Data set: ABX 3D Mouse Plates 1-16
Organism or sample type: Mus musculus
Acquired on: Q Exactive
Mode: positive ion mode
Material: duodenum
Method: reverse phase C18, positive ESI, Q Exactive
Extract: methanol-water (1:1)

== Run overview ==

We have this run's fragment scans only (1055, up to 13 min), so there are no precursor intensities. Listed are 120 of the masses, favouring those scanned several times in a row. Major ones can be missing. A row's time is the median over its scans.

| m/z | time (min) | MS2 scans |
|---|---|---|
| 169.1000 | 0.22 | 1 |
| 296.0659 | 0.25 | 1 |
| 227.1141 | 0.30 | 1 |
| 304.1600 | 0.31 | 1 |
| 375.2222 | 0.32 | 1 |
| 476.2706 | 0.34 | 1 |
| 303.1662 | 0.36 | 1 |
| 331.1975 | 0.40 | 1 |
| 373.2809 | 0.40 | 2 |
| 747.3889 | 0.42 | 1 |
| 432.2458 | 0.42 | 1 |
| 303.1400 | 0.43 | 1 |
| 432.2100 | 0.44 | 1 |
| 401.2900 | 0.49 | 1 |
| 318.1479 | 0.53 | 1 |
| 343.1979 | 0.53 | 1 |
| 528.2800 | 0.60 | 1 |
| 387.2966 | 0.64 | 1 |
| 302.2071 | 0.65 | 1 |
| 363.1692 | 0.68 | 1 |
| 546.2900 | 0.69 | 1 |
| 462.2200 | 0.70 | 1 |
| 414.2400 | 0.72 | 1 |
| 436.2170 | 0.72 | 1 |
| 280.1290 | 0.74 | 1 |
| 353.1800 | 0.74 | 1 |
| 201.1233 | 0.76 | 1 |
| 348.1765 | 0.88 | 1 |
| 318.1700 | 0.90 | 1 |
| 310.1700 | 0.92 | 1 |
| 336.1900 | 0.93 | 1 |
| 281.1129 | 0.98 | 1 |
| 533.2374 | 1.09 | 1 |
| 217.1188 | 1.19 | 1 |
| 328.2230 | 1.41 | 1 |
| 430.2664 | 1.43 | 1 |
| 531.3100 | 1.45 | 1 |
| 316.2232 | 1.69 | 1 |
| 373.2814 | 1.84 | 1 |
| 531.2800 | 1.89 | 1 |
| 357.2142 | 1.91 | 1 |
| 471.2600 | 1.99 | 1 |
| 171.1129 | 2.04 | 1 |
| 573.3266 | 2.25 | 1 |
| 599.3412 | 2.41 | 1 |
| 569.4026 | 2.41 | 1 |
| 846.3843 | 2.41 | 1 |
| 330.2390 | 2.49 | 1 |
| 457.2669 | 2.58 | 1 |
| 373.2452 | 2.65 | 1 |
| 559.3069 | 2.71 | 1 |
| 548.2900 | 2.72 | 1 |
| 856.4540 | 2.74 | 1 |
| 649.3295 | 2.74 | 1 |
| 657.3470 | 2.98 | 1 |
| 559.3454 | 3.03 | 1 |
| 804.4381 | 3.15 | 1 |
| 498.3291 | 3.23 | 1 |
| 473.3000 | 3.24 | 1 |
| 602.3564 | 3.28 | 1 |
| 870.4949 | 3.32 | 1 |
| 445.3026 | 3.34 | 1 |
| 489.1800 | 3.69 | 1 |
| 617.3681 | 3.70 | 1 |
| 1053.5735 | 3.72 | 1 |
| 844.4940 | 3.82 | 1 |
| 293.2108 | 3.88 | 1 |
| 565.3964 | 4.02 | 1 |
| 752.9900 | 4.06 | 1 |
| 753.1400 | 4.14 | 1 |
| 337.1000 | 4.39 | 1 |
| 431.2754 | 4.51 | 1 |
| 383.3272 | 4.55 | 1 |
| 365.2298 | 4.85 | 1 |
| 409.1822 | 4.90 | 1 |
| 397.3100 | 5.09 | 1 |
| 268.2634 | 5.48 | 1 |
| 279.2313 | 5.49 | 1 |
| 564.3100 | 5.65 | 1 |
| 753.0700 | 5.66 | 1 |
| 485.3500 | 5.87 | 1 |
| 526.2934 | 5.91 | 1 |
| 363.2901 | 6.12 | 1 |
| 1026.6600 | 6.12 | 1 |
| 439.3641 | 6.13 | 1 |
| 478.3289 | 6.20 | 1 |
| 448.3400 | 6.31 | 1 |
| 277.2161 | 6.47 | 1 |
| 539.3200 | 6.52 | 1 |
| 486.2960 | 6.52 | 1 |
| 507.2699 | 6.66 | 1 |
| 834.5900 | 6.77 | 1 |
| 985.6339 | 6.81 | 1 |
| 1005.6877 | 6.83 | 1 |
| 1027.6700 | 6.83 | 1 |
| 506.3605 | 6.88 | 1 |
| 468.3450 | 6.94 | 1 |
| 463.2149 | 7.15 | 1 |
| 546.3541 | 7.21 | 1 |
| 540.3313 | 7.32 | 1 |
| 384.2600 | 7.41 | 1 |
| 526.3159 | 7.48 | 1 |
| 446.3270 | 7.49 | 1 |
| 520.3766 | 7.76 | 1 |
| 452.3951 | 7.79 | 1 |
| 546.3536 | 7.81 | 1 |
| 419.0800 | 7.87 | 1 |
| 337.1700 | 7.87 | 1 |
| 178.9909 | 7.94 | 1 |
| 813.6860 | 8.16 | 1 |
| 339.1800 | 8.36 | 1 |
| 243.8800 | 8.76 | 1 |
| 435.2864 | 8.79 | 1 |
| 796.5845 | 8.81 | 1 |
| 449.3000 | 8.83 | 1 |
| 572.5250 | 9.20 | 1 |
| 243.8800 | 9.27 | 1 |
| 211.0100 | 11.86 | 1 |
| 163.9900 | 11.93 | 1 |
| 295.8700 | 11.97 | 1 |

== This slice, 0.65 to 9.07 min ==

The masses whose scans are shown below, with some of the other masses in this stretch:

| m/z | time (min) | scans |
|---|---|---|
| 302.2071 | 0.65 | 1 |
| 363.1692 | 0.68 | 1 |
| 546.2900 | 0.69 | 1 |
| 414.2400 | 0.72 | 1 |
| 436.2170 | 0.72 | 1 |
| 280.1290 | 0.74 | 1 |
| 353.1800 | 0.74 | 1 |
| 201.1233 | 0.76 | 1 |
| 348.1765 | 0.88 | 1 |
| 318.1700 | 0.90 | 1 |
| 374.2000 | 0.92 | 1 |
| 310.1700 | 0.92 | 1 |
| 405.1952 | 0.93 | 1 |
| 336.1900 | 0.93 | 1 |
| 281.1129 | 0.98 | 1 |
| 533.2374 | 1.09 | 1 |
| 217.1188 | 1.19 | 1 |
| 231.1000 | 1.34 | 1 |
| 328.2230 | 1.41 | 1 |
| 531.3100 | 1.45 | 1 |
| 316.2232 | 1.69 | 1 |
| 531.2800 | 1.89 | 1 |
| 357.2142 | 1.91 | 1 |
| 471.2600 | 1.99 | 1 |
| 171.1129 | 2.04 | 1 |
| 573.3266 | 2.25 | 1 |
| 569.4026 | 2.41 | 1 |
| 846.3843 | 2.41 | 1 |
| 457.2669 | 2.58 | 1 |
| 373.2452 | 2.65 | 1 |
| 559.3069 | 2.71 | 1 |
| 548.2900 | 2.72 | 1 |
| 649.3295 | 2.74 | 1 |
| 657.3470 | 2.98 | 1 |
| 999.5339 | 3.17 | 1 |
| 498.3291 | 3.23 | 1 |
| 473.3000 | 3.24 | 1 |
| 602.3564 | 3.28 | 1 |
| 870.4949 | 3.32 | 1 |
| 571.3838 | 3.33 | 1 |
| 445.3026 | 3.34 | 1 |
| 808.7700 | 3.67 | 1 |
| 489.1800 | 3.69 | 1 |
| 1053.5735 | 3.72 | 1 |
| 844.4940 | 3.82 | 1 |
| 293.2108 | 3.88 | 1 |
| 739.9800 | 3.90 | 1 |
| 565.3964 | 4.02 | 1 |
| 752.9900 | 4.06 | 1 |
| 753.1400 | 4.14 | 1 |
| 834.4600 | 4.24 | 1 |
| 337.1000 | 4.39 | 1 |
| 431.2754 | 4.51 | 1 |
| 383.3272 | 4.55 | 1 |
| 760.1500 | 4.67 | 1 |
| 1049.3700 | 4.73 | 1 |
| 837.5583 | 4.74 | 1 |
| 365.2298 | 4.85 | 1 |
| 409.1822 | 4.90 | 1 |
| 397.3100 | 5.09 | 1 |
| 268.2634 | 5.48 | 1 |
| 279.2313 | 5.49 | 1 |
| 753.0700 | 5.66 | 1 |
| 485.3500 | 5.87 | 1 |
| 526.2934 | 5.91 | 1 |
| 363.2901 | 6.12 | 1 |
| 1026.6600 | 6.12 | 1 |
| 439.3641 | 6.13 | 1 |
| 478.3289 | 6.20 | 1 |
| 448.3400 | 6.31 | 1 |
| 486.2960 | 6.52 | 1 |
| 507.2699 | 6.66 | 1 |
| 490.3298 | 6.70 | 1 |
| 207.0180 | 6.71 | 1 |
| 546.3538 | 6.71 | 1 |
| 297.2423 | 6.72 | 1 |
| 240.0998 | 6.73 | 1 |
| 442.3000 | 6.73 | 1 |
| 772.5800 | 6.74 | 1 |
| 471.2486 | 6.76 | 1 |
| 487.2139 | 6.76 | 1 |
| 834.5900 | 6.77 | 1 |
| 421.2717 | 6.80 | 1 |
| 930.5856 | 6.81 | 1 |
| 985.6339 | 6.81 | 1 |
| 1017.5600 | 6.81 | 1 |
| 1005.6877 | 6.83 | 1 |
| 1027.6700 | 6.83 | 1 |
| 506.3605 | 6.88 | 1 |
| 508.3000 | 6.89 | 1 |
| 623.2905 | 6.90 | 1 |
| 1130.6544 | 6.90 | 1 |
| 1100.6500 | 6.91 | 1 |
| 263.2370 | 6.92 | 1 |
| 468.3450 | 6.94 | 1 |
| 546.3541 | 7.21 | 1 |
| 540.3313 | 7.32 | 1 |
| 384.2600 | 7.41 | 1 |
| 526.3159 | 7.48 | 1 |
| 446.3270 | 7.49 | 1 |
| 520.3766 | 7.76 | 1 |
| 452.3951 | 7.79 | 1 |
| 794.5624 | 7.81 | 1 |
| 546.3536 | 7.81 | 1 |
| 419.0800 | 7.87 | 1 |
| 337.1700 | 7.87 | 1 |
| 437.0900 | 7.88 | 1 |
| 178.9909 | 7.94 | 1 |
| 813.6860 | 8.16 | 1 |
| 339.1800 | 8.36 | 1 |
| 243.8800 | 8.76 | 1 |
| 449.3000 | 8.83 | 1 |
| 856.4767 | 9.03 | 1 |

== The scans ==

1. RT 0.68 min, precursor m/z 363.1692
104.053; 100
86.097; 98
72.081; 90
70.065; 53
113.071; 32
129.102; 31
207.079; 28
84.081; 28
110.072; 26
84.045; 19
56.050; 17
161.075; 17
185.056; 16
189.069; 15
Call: Ion C14H27N4O5S+, likely [M+H]+ of C14H26N4O5S; structure open.
Peak formulas, by exact mass:
56.050 = C3H6N+
70.065 = C4H8N+
72.081 = C4H10N+
84.045 = C4H6NO+
84.081 = C5H10N+
86.097 = C5H12N+
104.053 = C4H10NS+
110.072 = C5H8N3+
113.071 = C5H9N2O+
161.075 = C6H13N2OS+
185.056 = C7H9N2O4+
189.069 = C7H13N2O2S+

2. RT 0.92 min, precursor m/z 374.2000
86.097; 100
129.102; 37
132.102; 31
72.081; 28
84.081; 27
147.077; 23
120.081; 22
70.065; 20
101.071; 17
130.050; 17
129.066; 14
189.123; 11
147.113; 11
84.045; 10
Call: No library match. Formula: undetermined. Small ions: 147.113 C6H15N2O2+, 147.077 C5H11N2O3+, 132.102 C6H14NO2+, 130.050 C5H8NO3+, 129.066 C5H9N2O2+, 120.081 C8H10N+, 101.071 C4H9N2O+, 86.097 C5H12N+, 84.081 C5H10N+, 84.045 C4H6NO+, 72.081 C4H10N+, 70.065 C4H8N+. Possible markers: 120.081 (phenylalanine immonium), 86.097 (leucine or isoleucine immonium), 84.081 (lysine or pipecolate immonium).

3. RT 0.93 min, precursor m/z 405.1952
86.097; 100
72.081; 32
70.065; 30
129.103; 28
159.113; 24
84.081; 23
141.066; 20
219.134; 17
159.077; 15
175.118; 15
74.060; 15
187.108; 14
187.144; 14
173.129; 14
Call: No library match. Formula: undetermined. Small ions: 173.129 C8H17N2O2+, 159.113 C7H15N2O2+, 159.077 C6H11N2O3+, 141.066 C6H9N2O2+, 86.097 C5H12N+, 84.081 C5H10N+, 74.060 C3H8NO+, 72.081 C4H10N+, 70.065 C4H8N+. Possible markers: 86.097 (leucine or isoleucine immonium), 84.081 (lysine or pipecolate immonium), 70.065 (proline immonium).

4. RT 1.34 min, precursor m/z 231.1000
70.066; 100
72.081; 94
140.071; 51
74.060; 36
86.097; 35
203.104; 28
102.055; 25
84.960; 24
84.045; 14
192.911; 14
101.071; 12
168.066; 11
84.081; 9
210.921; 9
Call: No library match. Formula: undetermined. Small ions: 101.071 C4H9N2O+, 86.097 C5H12N+, 84.081 C5H10N+, 84.045 C4H6NO+, 74.060 C3H8NO+, 72.081 C4H10N+, 70.066 C4H8N+. Possible markers: 86.097 (leucine or isoleucine immonium), 70.066 (proline immonium).

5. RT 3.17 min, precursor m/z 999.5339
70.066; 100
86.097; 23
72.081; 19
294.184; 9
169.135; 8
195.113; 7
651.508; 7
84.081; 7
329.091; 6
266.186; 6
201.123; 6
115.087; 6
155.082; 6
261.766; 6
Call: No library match. Formula: undetermined. Small ions: 155.082 C7H11N2O2+, 115.087 C5H11N2O+, 86.097 C5H12N+, 84.081 C5H10N+, 72.081 C4H10N+, 70.066 C4H8N+. Possible markers: 86.097 (leucine or isoleucine immonium), 70.066 (proline immonium).

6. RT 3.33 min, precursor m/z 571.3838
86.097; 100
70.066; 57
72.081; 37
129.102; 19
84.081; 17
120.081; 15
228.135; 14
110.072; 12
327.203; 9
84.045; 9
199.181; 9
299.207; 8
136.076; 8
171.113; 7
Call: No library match. Formula: undetermined. Small ions: 171.113 C8H15N2O2+, 136.076 C8H10NO+, 120.081 C8H10N+, 110.072 C5H8N3+, 86.097 C5H12N+, 84.081 C5H10N+, 84.045 C4H6NO+, 72.081 C4H10N+, 70.066 C4H8N+. Possible markers: 86.097 (leucine or isoleucine immonium), 84.081 (lysine or pipecolate immonium), 70.066 (proline immonium).

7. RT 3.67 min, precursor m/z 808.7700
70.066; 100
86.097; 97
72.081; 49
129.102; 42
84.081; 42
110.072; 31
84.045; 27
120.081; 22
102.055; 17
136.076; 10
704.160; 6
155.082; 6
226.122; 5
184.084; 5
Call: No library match. Formula: undetermined. Small ions: 155.082 C7H11N2O2+, 136.076 C8H10NO+, 120.081 C8H10N+, 110.072 C5H8N3+, 102.055 C4H8NO2+, 86.097 C5H12N+, 84.081 C5H10N+, 84.045 C4H6NO+, 72.081 C4H10N+, 70.066 C4H8N+. Possible markers: 120.081 (phenylalanine immonium), 110.072 (histidine immonium), 86.097 (leucine or isoleucine immonium).

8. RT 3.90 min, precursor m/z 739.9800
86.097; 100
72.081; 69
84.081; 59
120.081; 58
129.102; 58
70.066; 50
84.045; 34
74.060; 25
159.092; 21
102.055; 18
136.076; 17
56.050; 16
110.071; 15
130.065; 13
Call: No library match. Formula: undetermined. Small ions: 159.092 C10H11N2+, 136.076 C8H10NO+, 130.065 C9H8N+, 120.081 C8H10N+, 110.071 C5H8N3+, 102.055 C4H8NO2+, 86.097 C5H12N+, 84.081 C5H10N+, 84.045 C4H6NO+, 74.060 C3H8NO+, 72.081 C4H10N+, 70.066 C4H8N+, 56.050 C3H6N+. Possible markers: 159.092 (tryptophan immonium), 136.076 (tyrosine immonium), 120.081 (phenylalanine immonium).

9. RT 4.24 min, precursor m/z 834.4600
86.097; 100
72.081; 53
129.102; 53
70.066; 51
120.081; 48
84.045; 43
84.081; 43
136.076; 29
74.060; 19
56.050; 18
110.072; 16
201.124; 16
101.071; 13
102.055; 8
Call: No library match. Formula: undetermined. Small ions: 136.076 C8H10NO+, 120.081 C8H10N+, 110.072 C5H8N3+, 102.055 C4H8NO2+, 101.071 C4H9N2O+, 86.097 C5H12N+, 84.081 C5H10N+, 84.045 C4H6NO+, 74.060 C3H8NO+, 72.081 C4H10N+, 70.066 C4H8N+, 56.050 C3H6N+. Possible markers: 136.076 (tyrosine immonium), 120.081 (phenylalanine immonium), 110.072 (histidine immonium).

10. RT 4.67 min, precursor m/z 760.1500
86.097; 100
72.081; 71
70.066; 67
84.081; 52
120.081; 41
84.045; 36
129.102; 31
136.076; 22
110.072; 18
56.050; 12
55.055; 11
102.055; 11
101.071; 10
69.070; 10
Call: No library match. Formula: undetermined. Small ions: 136.076 C8H10NO+, 120.081 C8H10N+, 110.072 C5H8N3+, 102.055 C4H8NO2+, 101.071 C4H9N2O+, 86.097 C5H12N+, 84.081 C5H10N+, 84.045 C4H6NO+, 72.081 C4H10N+, 70.066 C4H8N+, 69.070 C5H9+, 56.050 C3H6N+, 55.055 C4H7+. Possible markers: 136.076 (tyrosine immonium), 120.081 (phenylalanine immonium), 110.072 (histidine immonium).

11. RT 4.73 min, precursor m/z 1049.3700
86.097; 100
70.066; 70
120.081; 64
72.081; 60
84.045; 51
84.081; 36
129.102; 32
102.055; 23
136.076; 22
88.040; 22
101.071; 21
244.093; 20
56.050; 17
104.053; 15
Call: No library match. Formula: undetermined. Small ions: 136.076 C8H10NO+, 120.081 C8H10N+, 102.055 C4H8NO2+, 101.071 C4H9N2O+, 88.040 C3H6NO2+, 86.097 C5H12N+, 84.081 C5H10N+, 84.045 C4H6NO+, 72.081 C4H10N+, 70.066 C4H8N+, 56.050 C3H6N+. Possible markers: 136.076 (tyrosine immonium), 120.081 (phenylalanine immonium), 86.097 (leucine or isoleucine immonium).

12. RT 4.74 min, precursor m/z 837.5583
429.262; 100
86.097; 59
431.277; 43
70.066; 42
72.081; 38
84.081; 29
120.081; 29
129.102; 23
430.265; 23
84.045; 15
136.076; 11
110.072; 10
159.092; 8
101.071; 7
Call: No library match. Formula: undetermined. Small ions: 159.092 C10H11N2+, 136.076 C8H10NO+, 120.081 C8H10N+, 110.072 C5H8N3+, 101.071 C4H9N2O+, 86.097 C5H12N+, 84.081 C5H10N+, 84.045 C4H6NO+, 72.081 C4H10N+, 70.066 C4H8N+. Possible markers: 120.081 (phenylalanine immonium), 86.097 (leucine or isoleucine immonium), 84.081 (lysine or pipecolate immonium).

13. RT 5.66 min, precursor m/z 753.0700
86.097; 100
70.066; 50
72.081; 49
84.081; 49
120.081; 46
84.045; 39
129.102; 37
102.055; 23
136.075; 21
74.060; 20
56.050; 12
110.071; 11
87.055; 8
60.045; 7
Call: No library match. Formula: undetermined. Small ions: 120.081 C8H10N+, 110.071 C5H8N3+, 102.055 C4H8NO2+, 87.055 C3H7N2O+, 86.097 C5H12N+, 84.081 C5H10N+, 84.045 C4H6NO+, 74.060 C3H8NO+, 72.081 C4H10N+, 70.066 C4H8N+, 60.045 C2H6NO+, 56.050 C3H6N+. Possible markers: 120.081 (phenylalanine immonium), 86.097 (leucine or isoleucine immonium), 84.081 (lysine or pipecolate immonium).

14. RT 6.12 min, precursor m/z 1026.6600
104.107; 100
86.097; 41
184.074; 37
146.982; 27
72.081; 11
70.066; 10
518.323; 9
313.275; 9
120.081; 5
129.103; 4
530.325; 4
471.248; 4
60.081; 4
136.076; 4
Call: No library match. Formula: undetermined. Small ions: 104.107 C5H14NO+, 86.097 C5H12N+, 72.081 C4H10N+, 70.066 C4H8N+. Possible markers: 104.107 (choline).

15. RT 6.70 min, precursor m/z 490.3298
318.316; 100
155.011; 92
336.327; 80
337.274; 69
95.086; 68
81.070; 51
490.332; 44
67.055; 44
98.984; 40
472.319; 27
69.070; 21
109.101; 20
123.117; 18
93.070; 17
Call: Likely the lipid LPE O-20:3 (C25H48NO6P, [M+H]+).
Peak formulas, by exact mass:
67.055 = C5H7+
69.070 = C5H9+
81.070 = C6H9+
93.070 = C7H9+
95.086 = C7H11+
98.984 = H4O4P+
109.101 = C8H13+
123.117 = C9H15+
155.011 = C3H8O5P+
318.316 = C22H40N+
336.327 = C22H42NO+
337.274 = C21H37O3+
472.319 = C25H47NO5P+ (H2O lost)
490.332 = precursor

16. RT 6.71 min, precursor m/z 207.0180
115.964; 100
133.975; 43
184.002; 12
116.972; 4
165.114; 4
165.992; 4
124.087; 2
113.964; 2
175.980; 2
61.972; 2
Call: Likely inorganic or metal-containing ion. A better scan would help confirm this.

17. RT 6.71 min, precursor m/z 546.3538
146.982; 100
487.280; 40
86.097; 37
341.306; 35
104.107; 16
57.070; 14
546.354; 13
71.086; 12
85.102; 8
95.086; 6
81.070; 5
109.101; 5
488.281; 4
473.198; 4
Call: Ion C26H54NNaO7P+, likely [M+Na]+ of C26H54NO7P; structure open.
Peak formulas, by exact mass:
57.070 = C4H9+
71.086 = C5H11+
81.070 = C6H9+
85.102 = C6H13+
86.097 = C5H12N+
95.086 = C7H11+
104.107 = C5H14NO+
109.101 = C8H13+
146.982 = C2H5NaO4P+
341.306 = C21H41O3+
487.280 = C23H45NaO7P+ (C3H9N lost)
546.354 = precursor

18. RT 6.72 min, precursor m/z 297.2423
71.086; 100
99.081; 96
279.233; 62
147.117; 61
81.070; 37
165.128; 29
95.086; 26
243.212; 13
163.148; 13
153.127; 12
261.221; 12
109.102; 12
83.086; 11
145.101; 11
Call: A weak lead: FA 18:2;O, C18H32O3, [M+H]+.
Peak formulas, by exact mass:
71.086 = C5H11+
81.070 = C6H9+
83.086 = C6H11+
95.086 = C7H11+
99.081 = C6H11O+
109.102 = C8H13+
145.101 = C11H13+
147.117 = C11H15+
153.127 = C10H17O+
163.148 = C12H19+
165.128 = C11H17O+
243.212 = C18H27+ (3 H2O lost)
261.221 = C18H29O+ (2 H2O lost)
279.233 = C18H31O2+ (H2O lost)

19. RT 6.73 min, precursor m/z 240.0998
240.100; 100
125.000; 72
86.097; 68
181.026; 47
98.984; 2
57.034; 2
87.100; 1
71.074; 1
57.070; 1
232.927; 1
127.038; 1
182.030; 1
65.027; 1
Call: Tentatively C[N+](C)(C)CCOP(=O)(O)OCCC=O or a related isomer (C8H19NO5P, [M]+).
Peak formulas, by exact mass:
86.097 = C5H12N+
125.000 = C2H6O4P+
181.026 = C5H10O5P+ (C3H9N lost)
240.100 = precursor

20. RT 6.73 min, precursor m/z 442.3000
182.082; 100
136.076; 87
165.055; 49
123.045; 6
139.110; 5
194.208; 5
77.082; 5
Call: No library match. Formula: undetermined. Small ions: 136.076 C8H10NO+, 123.045 C7H7O2+. Possible markers: 136.076 (tyrosine immonium).

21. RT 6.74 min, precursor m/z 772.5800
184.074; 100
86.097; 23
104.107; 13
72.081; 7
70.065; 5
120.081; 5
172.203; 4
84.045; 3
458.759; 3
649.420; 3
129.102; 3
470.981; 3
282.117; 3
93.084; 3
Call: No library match. Formula: undetermined. Small ions: 104.107 C5H14NO+, 86.097 C5H12N+, 72.081 C4H10N+.

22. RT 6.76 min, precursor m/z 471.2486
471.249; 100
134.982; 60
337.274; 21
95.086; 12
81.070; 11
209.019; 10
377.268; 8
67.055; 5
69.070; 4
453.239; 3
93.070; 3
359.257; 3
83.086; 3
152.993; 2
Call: Tentatively CCCCCC=CCC=CCCCCCCCC(=O)OCC(O)COP(=O)(O)OC or a related isomer (C22H41O7P, [M+Na]+).
Peak formulas, by exact mass:
67.055 = C5H7+
69.070 = C5H9+
81.070 = C6H9+
83.086 = C6H11+
93.070 = C7H9+
95.086 = C7H11+
134.982 = CH5NaO4P+
209.019 = C4H11NaO6P+
337.274 = C21H37O3+
359.257 = C21H36NaO3+
377.268 = C21H38NaO4+ (CH3O3P lost)
453.239 = C22H39NaO6P+ (H2O lost)
471.249 = precursor

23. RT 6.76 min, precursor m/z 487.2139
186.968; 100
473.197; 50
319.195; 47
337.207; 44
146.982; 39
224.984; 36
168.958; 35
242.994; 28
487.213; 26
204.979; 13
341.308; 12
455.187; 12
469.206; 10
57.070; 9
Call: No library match. Formula: undetermined. Neutral losses: CH4O to 455.187. Small ions: 57.070 C4H9+.

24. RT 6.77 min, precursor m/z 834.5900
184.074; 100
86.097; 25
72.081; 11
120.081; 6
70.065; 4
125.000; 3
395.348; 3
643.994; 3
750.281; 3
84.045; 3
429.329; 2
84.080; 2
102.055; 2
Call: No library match. Formula: undetermined. Small ions: 120.081 C8H10N+, 86.097 C5H12N+, 72.081 C4H10N+.

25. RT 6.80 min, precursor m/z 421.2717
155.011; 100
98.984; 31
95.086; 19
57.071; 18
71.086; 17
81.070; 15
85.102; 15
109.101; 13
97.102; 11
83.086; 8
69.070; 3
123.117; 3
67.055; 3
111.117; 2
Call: Best ion formula, uncertain: C21H42O6P+.
Peak formulas, by exact mass:
57.071 = C4H9+
71.086 = C5H11+
81.070 = C6H9+
83.086 = C6H11+
85.102 = C6H13+
95.086 = C7H11+
97.102 = C7H13+
98.984 = H4O4P+
109.101 = C8H13+
155.011 = C3H8O5P+
Candidates for C21H41O6P [M+H]+, with the chance of each:
CPA(18:0/0:0), CCCCCCCCCCCCCCCCCC(=O)OCC1COP(=O)(O)O1 0.41
not listed 0.59

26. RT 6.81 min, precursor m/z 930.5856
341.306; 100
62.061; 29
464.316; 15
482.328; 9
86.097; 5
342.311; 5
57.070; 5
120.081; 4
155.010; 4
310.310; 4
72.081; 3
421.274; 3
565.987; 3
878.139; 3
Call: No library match. Formula: undetermined. Small ions: 86.097 C5H12N+, 62.061 C2H8NO+.

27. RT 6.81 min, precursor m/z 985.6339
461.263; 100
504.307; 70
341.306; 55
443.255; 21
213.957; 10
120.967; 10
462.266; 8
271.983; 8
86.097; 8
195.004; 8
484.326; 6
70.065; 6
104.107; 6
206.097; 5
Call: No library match. Formula: undetermined. Small ions: 104.107 C5H14NO+, 86.097 C5H12N+, 70.065 C4H8N+.

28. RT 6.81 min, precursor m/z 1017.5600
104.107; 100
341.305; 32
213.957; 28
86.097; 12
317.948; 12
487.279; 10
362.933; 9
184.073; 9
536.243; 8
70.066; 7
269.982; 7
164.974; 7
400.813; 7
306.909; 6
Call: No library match. Formula: undetermined. Small ions: 104.107 C5H14NO+, 86.097 C5H12N+, 70.066 C4H8N+. Possible markers: 104.107 (choline).

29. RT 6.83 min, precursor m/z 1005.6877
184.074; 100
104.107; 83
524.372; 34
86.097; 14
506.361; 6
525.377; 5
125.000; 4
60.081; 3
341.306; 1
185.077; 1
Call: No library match. Formula: undetermined. Small ions: 104.107 C5H14NO+, 86.097 C5H12N+. Possible markers: 104.107 (choline).

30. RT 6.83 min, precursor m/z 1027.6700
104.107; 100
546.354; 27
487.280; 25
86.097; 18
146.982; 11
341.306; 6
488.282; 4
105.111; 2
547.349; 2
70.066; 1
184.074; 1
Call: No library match. Formula: undetermined. Small ions: 104.107 C5H14NO+, 86.097 C5H12N+. Possible markers: 104.107 (choline).

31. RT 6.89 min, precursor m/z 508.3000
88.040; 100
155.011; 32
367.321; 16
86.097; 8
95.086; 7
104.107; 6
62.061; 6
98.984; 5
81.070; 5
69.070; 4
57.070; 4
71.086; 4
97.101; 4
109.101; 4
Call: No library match. Formula: undetermined. Small ions: 104.107 C5H14NO+, 95.086 C7H11+, 88.040 C3H6NO2+, 86.097 C5H12N+, 81.070 C6H9+, 62.061 C2H8NO+.

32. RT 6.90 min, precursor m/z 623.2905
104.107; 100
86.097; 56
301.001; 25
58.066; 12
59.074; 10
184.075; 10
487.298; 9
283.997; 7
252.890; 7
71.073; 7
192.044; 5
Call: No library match. Formula: undetermined. Small ions: 104.107 C5H14NO+, 86.097 C5H12N+, 58.066 C3H8N+. Possible markers: 104.107 (choline).

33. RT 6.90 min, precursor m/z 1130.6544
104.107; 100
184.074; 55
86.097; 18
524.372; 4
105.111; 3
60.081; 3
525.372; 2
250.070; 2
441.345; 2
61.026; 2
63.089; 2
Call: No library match. Formula: undetermined. Small ions: 104.107 C5H14NO+, 86.097 C5H12N+. Possible markers: 104.107 (choline).

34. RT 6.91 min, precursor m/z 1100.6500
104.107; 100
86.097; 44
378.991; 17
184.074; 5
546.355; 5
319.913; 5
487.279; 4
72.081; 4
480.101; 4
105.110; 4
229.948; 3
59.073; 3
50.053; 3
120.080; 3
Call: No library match. Formula: undetermined. Small ions: 104.107 C5H14NO+, 86.097 C5H12N+. Possible markers: 104.107 (choline).

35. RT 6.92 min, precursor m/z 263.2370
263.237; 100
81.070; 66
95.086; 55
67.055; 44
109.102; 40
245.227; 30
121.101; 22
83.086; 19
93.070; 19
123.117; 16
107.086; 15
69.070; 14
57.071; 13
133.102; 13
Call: Composition C18H31O+; not identified further.
Peak formulas, by exact mass:
57.071 = C4H9+
67.055 = C5H7+
69.070 = C5H9+
81.070 = C6H9+
83.086 = C6H11+
93.070 = C7H9+
95.086 = C7H11+
107.086 = C8H11+
109.102 = C8H13+
121.101 = C9H13+
123.117 = C9H15+
133.102 = C10H13+
245.227 = C18H29+ (H2O lost)
263.237 = precursor

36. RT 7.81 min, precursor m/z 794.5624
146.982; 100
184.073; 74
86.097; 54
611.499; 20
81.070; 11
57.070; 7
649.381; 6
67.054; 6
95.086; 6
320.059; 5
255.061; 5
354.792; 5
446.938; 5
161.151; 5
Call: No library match. Formula: undetermined. Small ions: 95.086 C7H11+, 86.097 C5H12N+, 81.070 C6H9+, 67.054 C5H7+, 57.070 C4H9+.

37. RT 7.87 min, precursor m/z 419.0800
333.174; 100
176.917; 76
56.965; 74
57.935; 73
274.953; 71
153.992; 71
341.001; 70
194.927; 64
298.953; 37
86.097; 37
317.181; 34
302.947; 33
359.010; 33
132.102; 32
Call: Likely inorganic or metal-containing ion.

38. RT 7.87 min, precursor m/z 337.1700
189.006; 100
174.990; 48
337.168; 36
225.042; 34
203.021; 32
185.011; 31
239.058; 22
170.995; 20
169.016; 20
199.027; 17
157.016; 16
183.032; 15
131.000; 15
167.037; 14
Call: Likely nickel adduct ion: NiC15H35O2S+.

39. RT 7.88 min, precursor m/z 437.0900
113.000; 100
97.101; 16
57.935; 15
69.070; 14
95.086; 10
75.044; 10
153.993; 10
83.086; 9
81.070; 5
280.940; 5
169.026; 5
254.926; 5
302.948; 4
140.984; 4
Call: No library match. Formula: undetermined. Small ions: 97.101 C7H13+, 95.086 C7H11+, 83.086 C6H11+, 81.070 C6H9+, 75.044 C3H7O2+, 69.070 C5H9+.

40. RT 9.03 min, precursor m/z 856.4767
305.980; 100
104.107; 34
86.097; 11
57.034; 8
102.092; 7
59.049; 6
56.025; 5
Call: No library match. Formula: undetermined. Small ions: 104.107 C5H14NO+, 102.092 C5H12NO+, 86.097 C5H12N+, 59.049 C3H7O+. Possible markers: 104.107 (choline).

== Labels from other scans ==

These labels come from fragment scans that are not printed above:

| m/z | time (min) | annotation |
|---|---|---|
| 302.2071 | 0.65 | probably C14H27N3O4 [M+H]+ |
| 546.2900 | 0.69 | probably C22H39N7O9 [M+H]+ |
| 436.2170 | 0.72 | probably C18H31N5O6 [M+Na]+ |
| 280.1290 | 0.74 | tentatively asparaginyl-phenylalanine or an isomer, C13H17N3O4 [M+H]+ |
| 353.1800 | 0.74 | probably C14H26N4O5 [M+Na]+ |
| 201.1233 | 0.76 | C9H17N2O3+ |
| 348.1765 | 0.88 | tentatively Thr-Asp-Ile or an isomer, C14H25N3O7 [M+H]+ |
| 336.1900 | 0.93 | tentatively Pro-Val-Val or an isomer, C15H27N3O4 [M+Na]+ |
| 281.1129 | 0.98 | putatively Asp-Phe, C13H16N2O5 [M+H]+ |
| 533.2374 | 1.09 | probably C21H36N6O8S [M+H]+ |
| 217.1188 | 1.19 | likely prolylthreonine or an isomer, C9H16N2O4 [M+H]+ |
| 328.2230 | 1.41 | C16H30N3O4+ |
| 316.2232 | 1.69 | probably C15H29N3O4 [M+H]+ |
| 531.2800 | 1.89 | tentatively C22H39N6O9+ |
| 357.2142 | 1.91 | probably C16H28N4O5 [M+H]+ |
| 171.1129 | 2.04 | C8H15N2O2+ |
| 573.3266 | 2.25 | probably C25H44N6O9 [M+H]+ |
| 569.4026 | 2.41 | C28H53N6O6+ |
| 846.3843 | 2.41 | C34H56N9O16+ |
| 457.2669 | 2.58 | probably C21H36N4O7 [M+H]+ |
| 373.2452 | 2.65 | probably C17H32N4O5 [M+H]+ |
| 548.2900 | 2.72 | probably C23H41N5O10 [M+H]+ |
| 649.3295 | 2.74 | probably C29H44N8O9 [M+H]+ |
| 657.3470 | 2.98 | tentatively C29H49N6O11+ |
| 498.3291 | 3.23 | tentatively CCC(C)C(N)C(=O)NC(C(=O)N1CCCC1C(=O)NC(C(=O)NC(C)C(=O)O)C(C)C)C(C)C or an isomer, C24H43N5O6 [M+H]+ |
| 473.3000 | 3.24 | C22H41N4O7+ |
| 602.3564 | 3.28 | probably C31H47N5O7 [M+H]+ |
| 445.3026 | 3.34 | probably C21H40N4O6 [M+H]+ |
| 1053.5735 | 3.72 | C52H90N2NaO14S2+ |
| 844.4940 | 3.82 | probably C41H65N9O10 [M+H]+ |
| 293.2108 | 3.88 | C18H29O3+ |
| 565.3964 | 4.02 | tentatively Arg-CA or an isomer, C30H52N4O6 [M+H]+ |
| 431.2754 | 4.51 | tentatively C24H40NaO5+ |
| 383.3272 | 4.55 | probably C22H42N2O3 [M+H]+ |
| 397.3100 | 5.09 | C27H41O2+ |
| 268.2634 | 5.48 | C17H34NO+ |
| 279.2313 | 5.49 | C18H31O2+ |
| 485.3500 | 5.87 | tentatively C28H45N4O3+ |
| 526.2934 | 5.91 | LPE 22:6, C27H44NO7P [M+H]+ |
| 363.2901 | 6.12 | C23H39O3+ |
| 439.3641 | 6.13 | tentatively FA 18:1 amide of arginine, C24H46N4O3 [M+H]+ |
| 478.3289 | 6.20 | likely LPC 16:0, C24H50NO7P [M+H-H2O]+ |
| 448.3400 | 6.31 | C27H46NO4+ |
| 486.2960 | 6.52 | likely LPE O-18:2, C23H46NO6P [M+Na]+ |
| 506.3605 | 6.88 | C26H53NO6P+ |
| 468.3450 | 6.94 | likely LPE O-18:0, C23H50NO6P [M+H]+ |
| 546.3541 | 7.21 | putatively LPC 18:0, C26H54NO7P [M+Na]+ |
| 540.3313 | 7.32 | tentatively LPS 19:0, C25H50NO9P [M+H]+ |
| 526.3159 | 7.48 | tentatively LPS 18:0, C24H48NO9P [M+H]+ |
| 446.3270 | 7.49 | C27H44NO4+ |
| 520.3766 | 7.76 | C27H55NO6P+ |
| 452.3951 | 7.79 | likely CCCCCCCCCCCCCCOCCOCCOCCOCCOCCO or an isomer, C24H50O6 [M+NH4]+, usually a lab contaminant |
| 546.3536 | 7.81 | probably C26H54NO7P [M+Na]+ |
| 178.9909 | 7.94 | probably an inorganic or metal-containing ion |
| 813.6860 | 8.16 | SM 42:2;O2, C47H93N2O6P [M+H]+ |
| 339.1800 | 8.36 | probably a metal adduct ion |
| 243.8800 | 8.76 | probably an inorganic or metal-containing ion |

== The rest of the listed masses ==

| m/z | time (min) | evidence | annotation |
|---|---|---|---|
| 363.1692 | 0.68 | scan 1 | probably C14H26N4O5S [M+H]+ |
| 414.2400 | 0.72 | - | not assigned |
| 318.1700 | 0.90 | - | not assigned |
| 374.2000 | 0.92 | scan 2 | not assigned |
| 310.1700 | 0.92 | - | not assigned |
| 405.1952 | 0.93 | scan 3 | not assigned |
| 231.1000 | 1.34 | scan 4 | not assigned |
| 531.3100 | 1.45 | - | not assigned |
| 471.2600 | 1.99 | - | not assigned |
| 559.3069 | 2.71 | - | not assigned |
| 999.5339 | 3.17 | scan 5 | not assigned |
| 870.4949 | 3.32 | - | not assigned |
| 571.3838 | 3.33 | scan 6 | not assigned |
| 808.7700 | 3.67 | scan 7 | not assigned |
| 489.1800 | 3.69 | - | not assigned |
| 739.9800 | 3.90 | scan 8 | not assigned |
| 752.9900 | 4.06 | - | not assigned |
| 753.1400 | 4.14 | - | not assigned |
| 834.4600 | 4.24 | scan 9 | not assigned |
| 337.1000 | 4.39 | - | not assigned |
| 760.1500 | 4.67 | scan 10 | not assigned |
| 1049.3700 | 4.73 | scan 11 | not assigned |
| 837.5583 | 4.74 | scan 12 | not assigned |
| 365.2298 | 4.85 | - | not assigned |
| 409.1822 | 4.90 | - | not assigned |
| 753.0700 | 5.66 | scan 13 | not assigned |
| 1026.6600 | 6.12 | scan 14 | not assigned |
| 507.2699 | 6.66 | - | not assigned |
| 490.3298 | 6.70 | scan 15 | likely LPE O-20:3, C25H48NO6P [M+H]+ |
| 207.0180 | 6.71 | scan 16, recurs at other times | probably an inorganic or metal-containing ion (perhaps background, or a peak's tail) |
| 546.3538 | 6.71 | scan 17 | probably C26H54NO7P [M+Na]+ |
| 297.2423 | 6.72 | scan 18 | tentatively FA 18:2;O, C18H32O3 [M+H]+ |
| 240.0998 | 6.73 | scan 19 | tentatively C[N+](C)(C)CCOP(=O)(O)OCCC=O or an isomer, C8H19NO5P [M]+ |
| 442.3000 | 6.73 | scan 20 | not assigned |
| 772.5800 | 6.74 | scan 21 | not assigned |
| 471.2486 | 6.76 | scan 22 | tentatively CCCCCC=CCC=CCCCCCCCC(=O)OCC(O)COP(=O)(O)OC or an isomer, C22H41O7P [M+Na]+ |
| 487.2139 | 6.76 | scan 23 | not assigned |
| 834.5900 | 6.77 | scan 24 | not assigned |
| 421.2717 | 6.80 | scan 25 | tentatively C21H42O6P+ |
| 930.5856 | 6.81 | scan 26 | not assigned |
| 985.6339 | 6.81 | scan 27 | not assigned |
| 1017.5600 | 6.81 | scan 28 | not assigned |
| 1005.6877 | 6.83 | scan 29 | not assigned |
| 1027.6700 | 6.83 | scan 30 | not assigned |
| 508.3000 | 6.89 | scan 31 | not assigned |
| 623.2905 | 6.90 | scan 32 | not assigned |
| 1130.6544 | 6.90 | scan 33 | not assigned |
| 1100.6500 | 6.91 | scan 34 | not assigned |
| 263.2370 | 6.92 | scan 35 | C18H31O+ |
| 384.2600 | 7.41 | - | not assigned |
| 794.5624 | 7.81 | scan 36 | not assigned |
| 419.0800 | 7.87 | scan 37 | probably an inorganic or metal-containing ion |
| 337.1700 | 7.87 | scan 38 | probably a nickel adduct ion |
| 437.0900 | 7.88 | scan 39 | not assigned |
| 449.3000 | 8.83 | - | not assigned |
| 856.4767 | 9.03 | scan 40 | not assigned |